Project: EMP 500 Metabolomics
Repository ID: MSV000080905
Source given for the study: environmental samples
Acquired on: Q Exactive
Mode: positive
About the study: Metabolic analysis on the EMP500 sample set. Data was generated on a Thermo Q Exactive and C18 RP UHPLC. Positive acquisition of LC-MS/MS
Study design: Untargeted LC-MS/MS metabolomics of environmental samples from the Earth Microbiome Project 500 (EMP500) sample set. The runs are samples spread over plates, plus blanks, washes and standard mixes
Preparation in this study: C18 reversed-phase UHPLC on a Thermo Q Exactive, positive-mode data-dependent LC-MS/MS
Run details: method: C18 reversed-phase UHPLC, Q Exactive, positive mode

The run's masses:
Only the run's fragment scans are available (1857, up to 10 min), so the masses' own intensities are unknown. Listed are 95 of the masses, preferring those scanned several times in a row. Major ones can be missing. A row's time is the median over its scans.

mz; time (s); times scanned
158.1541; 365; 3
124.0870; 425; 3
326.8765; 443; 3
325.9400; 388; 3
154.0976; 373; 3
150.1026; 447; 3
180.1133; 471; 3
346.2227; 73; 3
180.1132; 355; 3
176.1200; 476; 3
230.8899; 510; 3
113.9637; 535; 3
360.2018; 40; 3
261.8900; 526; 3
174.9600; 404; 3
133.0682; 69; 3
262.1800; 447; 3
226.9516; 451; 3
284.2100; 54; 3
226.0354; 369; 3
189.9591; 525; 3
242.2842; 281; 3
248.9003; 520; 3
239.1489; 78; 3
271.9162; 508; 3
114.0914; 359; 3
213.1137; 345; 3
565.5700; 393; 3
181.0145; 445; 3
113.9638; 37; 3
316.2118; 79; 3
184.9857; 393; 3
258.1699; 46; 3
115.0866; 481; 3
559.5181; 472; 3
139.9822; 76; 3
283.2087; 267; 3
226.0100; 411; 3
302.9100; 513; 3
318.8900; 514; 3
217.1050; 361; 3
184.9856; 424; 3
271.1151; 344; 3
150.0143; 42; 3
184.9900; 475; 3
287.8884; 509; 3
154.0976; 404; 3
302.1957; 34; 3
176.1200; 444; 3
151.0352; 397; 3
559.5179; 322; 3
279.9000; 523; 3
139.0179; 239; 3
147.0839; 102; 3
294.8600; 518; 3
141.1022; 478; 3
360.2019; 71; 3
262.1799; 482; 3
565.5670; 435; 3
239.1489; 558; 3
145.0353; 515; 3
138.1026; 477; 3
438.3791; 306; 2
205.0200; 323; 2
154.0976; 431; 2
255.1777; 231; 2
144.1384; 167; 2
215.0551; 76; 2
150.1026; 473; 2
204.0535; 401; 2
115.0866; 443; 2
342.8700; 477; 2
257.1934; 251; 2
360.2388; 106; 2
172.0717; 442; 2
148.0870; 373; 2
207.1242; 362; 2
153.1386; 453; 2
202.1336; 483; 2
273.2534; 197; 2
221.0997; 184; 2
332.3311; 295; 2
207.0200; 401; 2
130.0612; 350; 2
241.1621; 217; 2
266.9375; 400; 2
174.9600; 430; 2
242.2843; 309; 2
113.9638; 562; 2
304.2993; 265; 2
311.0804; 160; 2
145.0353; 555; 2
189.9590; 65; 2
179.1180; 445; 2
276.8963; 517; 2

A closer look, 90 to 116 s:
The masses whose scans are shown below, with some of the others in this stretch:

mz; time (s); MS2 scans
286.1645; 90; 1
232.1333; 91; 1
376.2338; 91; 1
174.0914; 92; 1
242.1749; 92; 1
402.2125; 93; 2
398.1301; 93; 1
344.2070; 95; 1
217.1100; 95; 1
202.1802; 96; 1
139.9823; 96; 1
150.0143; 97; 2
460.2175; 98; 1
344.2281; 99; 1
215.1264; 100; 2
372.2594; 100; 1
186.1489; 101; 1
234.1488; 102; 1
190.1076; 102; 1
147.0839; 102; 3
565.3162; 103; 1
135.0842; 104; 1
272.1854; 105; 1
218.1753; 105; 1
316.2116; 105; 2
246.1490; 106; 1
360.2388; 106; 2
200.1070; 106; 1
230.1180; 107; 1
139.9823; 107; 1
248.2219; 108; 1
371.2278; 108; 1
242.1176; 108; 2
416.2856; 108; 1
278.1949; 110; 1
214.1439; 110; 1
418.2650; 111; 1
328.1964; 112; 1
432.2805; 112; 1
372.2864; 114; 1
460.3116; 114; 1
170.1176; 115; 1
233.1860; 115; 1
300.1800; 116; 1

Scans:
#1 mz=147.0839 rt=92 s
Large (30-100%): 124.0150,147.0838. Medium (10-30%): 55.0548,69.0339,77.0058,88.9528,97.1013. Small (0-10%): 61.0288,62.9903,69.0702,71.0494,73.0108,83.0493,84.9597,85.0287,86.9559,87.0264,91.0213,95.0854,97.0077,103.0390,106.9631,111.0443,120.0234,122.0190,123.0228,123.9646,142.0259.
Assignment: Likely formula C7H14OS ([M+H]+, ion C7H15OS+). Confidence 0.81.
Peak formulas, by exact mass: 55.0548 C4H7+ (loss of C3H8OS) | 62.9903 CH3OS+ (loss of C6H12) | 69.0339 C4H5O+ | 69.0702 C5H9+ (loss of C2H6OS) | 71.0494 C4H7O+ (loss of C3H8S) | 77.0058 C2H5OS+ (loss of C5H10) | 83.0493 C5H7O+ | 87.0264 C4H7S+ (loss of C3H8O) | 91.0213 C3H7OS+ (loss of C4H8) | 95.0854 C7H11+ | 97.1013 C7H13+ (loss of H2OS) | 147.0838 C7H15OS+ (precursor)

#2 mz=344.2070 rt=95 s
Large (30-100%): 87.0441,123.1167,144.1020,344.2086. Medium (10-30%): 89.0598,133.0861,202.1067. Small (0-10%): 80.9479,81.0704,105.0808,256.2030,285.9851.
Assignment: Ion formula probably C17H30NO6+. Confidence 0.50.
Peak formulas, by exact mass: 81.0704 C6H9+ | 87.0441 C4H7O2+ | 89.0598 C4H9O2+ | 123.1167 C9H15+ | 133.0861 C6H13O3+ | 144.1020 C7H14NO2+ | 202.1067 C9H16NO4+ | 344.2086 C17H30NO6+ (precursor)
Ranked candidates for C17H29NO6 [M+H]+: CC(=O)OCCN1C(C)(C)CC(OC(=O)CCC(=O)O)CC1(C)C (in silico) (13%) | none of these (87%)

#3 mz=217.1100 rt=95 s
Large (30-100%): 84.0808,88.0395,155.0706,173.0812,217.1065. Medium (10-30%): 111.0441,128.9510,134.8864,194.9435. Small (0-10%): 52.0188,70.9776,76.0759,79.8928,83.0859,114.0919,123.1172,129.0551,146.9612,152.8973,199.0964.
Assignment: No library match. No confident formula. Small ions: 123.1172 C9H15+, 114.0919 C6H12NO+, 84.0808 C5H10N+, 83.0859 C6H11+, 76.0759 C3H10NO+, 52.0188 C3H2N+. Often a marker: 84.0808 (lysine or pipecolate immonium); isomers are possible.

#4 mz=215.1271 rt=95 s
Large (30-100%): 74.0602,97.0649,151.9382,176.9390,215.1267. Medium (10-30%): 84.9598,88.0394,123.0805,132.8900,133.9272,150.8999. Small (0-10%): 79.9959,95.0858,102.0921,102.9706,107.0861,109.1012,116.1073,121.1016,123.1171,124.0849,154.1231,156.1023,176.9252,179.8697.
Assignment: Composition C11H19O4+; not identified further. A better scan would help confirm this.

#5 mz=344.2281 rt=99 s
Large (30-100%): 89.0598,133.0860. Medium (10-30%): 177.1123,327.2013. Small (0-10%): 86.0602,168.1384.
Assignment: C14H30O8, seen as [M+NH4]+; assigned to heptaethylene glycol, OCCOCCOCCOCCOCCOCCOCCO. Confidence 0.96.
Peak formulas, by exact mass: 89.0598 C4H9O2+ | 133.0860 C6H13O3+ | 168.1384 C10H18NO+ | 177.1123 C8H17O4+ | 327.2013 C14H31O8+ (loss of NH3)
Ranked candidates for C14H30O8 [M+NH4]+: heptaethylene glycol, OCCOCCOCCOCCOCCOCCOCCO (96%) | none of these (4%)

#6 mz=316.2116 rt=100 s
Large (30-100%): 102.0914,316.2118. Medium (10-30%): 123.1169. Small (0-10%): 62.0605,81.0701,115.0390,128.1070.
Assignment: Likely formula C16H29NO5 ([M+H]+, ion C16H30NO5+). Confidence 0.91. Class: Fatty Acyls.
Peak formulas, by exact mass: 62.0605 C2H8NO+ | 81.0701 C6H9+ | 102.0914 C5H12NO+ | 123.1169 C9H15+ | 316.2118 C16H30NO5+ (precursor)
Ranked candidates for C16H29NO5 [M+H]+: COC(=O)CCC(=O)OCCN1C(C)(C)CC(O)CC1(C)C (11%) | CC1(C)CC(OC(=O)CCCC(=O)O)CC(C)(C)N1CCO (in silico) (3%) | COC(=O)CCC(=O)OC1CC(C)(C)N(CCO)C(C)(C)C1 (in silico) (3%) | none of these (83%)

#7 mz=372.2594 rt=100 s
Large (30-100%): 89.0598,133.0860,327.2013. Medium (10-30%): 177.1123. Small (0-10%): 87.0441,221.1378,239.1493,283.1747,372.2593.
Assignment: Likely formula C16H34O8 ([M+NH4]+, ion C16H38NO8+). Confidence 0.95. Class: Organooxygen compounds.
Peak formulas, by exact mass: 87.0441 C4H7O2+ | 89.0598 C4H9O2+ | 133.0860 C6H13O3+ | 177.1123 C8H17O4+ | 239.1493 C10H23O6+ | 327.2013 C14H31O8+ (loss of C2H7N) | 372.2593 C16H38NO8+ (precursor)
Ranked candidates for C16H34O8 [M+NH4]+: CCOCCOCCOCCOCCOCCOCCOCCO (20%) | none of these (80%)

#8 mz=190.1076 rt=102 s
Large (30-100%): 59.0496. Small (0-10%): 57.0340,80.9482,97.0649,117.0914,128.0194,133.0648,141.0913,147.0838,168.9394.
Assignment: Composition C8H16NO4+; not identified further. Confidence 0.98.
Peak formulas, by exact mass: 57.0340 C3H5O+ | 59.0496 C3H7O+ | 97.0649 C6H9O+ (loss of C2H7NO3)

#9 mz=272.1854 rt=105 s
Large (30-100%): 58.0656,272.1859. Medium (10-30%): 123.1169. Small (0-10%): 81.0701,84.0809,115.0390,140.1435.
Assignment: Likely formula C14H25NO4 ([M+H]+, ion C14H26NO4+). Confidence 0.98.
Peak formulas, by exact mass: 58.0656 C3H8N+ | 81.0701 C6H9+ | 84.0809 C5H10N+ | 115.0390 C5H7O3+ | 123.1169 C9H15+ | 140.1435 C9H18N+ | 272.1859 C14H26NO4+ (precursor)
Ranked candidates for C14H25NO4 [M+H]+: COC(=O)CCC(=O)OC1CC(C)(C)NC(C)(C)C1 (25%) | CC1(C)CC(OC(=O)CCCC(=O)O)CC(C)(C)N1 (23%) | CC(CC(=O)OC1CC(C)(C)NC(C)(C)C1)C(=O)O (4%) | none of these (48%)

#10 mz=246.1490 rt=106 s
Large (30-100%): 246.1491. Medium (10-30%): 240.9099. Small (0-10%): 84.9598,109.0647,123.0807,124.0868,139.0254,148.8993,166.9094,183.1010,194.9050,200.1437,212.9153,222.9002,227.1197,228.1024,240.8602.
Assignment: Ion formula probably C15H20NO2+. A better scan would help confirm this.

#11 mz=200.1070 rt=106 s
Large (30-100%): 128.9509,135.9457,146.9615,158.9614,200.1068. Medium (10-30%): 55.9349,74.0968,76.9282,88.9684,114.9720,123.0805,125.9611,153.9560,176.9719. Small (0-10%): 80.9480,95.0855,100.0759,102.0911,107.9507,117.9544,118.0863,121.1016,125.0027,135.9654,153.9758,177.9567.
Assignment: Ion formula probably C13H14NO+. A better scan would help confirm this. Much of the strong signal is not assigned to this ion.

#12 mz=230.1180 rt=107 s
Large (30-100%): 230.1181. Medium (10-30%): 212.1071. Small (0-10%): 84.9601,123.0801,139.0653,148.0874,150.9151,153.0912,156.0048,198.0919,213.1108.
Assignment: Ion formula probably C14H16NO2+. Confidence 0.73.
Peak formulas, by exact mass: 123.0801 C8H11O+ | 153.0912 C9H13O2+ (loss of C5H3N) | 198.0919 C13H12NO+ (loss of CH4O) | 212.1071 C14H14NO+ (loss of H2O) | 230.1181 C14H16NO2+ (precursor)
Ranked candidates for C14H15NO2 [M+H]+: [6-methyl-4-(2-methylphenoxy)-3-pyridinyl]methanol, Cc1cc(Oc2ccccc2C)c(CO)cn1 (14%) | 5,6,7,8,9,10-hexahydrocyclohepta[b]indole-4-carboxylic acid, O=C(O)c1cccc2c3c([nH]c12)CCCCC3 (4%) | none of these (82%)

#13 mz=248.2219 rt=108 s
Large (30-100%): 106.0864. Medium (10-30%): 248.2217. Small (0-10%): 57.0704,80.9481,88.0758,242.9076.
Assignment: Likely formula C13H29NO3 ([M+H]+, ion C13H30NO3+). Confidence 0.82.
Peak formulas, by exact mass: 57.0704 C4H9+ | 88.0758 C4H10NO+ | 106.0864 C4H12NO2+ | 248.2217 C13H30NO3+ (precursor)

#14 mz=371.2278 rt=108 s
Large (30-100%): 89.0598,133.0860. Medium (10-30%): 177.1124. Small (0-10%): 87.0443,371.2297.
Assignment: [M+H]+ of C16H34O9, probably Octaethylene glycol, OCCOCCOCCOCCOCCOCCOCCOCCO. Confidence 0.74. Class: Organooxygen compounds.
Peak formulas, by exact mass: 87.0443 C4H7O2+ | 89.0598 C4H9O2+ | 133.0860 C6H13O3+ | 177.1124 C8H17O4+ | 371.2297 C16H35O9+ (precursor)
Ranked candidates for C16H34O9 [M+H]+: Octaethylene glycol, OCCOCCOCCOCCOCCOCCOCCOCCO (74%) | none of these (26%)

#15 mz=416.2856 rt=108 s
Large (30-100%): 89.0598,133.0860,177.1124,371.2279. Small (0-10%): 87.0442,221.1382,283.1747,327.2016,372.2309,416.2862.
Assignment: Likely formula C18H38O9 ([M+NH4]+, ion C18H42NO9+). Confidence 0.84. Class: Organooxygen compounds.
Peak formulas, by exact mass: 87.0442 C4H7O2+ | 89.0598 C4H9O2+ | 133.0860 C6H13O3+ | 177.1124 C8H17O4+ | 221.1382 C10H21O5+ | 283.1747 C12H27O7+ | 327.2016 C14H31O8+ (loss of C4H11NO) | 371.2279 C16H35O9+ (loss of C2H7N) | 416.2862 C18H42NO9+ (precursor)
Ranked candidates for C18H38O9 [M+NH4]+: 3,6,9,12,15,18,21,24-octaoxahexacosan-1-ol, CCOCCOCCOCCOCCOCCOCCOCCOCCO (41%) | none of these (59%)

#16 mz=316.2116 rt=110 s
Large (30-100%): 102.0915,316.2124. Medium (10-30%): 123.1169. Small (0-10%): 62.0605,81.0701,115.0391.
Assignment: Likely formula C16H29NO5 ([M+H]+, ion C16H30NO5+). Confidence 0.91. Class: Fatty Acyls.
Peak formulas, by exact mass: 62.0605 C2H8NO+ | 81.0701 C6H9+ | 102.0915 C5H12NO+ | 115.0391 C5H7O3+ | 123.1169 C9H15+ | 316.2124 C16H30NO5+ (precursor)
Ranked candidates for C16H29NO5 [M+H]+: COC(=O)CCC(=O)OCCN1C(C)(C)CC(O)CC1(C)C (11%) | CC1(C)CC(OC(=O)CCCC(=O)O)CC(C)(C)N1CCO (in silico) (3%) | COC(=O)CCC(=O)OC1CC(C)(C)N(CCO)C(C)(C)C1 (in silico) (3%) | none of these (83%)

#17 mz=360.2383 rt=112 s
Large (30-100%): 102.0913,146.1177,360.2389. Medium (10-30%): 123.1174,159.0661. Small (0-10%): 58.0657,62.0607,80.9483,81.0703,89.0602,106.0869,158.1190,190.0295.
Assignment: Likely formula C18H33NO6 ([M+H]+, ion C18H34NO6+). Confidence 0.97.
Peak formulas, by exact mass: 81.0703 C6H9+ | 89.0602 C4H9O2+ | 102.0913 C5H12NO+ | 106.0869 C4H12NO2+ | 123.1174 C9H15+ | 146.1177 C7H16NO2+ | 159.0661 C7H11O4+ | 360.2389 C18H34NO6+ (precursor)
Ranked candidates for C18H33NO6 [M+H]+: COC(=O)CCC(=O)OC1CC(C)(C)N(OCC(C)(C)O)C(C)(C)C1 (4%) | CC(C)(O)CON1C(C)(C)CC(OC(=O)CCCC(=O)O)CC1(C)C (3%) | CC1(C)CC(O)CC(C)(C)N1CCOCCOC(=O)CCCC(=O)O (in silico) (3%) | none of these (90%)

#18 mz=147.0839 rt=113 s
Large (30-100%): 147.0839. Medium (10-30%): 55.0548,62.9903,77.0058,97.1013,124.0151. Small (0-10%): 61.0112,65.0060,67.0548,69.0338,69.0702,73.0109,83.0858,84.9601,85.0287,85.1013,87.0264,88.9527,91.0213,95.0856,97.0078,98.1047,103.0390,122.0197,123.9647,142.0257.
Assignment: Likely formula C7H14OS ([M+H]+, ion C7H15OS+). Confidence 0.84.
Peak formulas, by exact mass: 55.0548 C4H7+ (loss of C3H8OS) | 61.0112 C2H5S+ (loss of C5H10O) | 62.9903 CH3OS+ (loss of C6H12) | 65.0060 CH5OS+ (loss of C6H10) | 69.0338 C4H5O+ | 69.0702 C5H9+ (loss of C2H6OS) | 73.0109 C3H5S+ (loss of C4H10O) | 77.0058 C2H5OS+ (loss of C5H10) | 83.0858 C6H11+ (loss of CH4OS) | 85.1013 C6H13+ (loss of CH2OS) | 87.0264 C4H7S+ (loss of C3H8O) | 91.0213 C3H7OS+ (loss of C4H8) | 95.0856 C7H11+ | 97.1013 C7H13+ (loss of H2OS) | 147.0839 C7H15OS+ (precursor)

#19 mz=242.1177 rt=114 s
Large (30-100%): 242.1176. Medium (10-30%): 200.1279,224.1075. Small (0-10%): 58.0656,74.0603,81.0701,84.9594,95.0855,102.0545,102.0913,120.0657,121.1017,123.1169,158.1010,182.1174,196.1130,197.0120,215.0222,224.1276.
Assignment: Tentatively Mefenamic acid, Cc1cccc(Nc2ccccc2C(=O)O)c1C or a related isomer (C15H15NO2, [M+H]+).

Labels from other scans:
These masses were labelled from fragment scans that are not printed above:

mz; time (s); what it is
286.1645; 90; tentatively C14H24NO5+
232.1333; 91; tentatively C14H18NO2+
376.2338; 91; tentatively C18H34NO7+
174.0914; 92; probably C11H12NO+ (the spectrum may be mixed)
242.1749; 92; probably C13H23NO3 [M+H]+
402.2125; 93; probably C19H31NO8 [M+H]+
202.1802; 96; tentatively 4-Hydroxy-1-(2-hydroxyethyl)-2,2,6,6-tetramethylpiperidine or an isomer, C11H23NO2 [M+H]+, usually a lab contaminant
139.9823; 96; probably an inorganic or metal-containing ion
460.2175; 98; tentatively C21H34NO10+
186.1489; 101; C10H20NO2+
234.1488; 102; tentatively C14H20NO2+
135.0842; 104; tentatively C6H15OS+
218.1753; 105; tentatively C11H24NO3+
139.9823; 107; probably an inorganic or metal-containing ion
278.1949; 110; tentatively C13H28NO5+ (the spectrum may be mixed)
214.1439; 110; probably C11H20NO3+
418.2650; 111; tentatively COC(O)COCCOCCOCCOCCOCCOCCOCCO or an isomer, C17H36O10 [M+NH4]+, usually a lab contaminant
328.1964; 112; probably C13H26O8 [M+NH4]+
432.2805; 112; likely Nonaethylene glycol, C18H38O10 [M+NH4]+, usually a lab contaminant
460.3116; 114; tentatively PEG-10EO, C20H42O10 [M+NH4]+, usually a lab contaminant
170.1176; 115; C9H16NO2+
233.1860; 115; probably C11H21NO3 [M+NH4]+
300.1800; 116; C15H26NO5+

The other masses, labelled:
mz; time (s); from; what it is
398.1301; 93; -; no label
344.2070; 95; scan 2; tentatively C17H30NO6+
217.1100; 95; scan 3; no label
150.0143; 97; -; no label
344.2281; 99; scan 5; heptaethylene glycol, C14H30O8 [M+NH4]+, usually a lab contaminant
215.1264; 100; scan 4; probably C11H19O4+
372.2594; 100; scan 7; probably C16H34O8 [M+NH4]+, in a PEG-type series, so probably a contaminant
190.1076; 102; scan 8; C8H16NO4+
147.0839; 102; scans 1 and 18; probably C7H14OS [M+H]+
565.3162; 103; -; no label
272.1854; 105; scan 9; probably C14H25NO4 [M+H]+
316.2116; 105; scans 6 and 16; probably C16H29NO5 [M+H]+
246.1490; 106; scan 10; tentatively C15H20NO2+
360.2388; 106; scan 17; probably C18H33NO6 [M+H]+
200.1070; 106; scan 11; tentatively C13H14NO+ (the spectrum may be mixed)
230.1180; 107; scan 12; tentatively C14H16NO2+
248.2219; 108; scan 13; probably C13H29NO3 [M+H]+
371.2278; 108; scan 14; likely Octaethylene glycol, C16H34O9 [M+H]+, usually a lab contaminant
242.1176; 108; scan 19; tentatively Mefenamic acid or an isomer, C15H15NO2 [M+H]+
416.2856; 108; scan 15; probably C18H38O9 [M+NH4]+, in a PEG-type series, so probably a contaminant
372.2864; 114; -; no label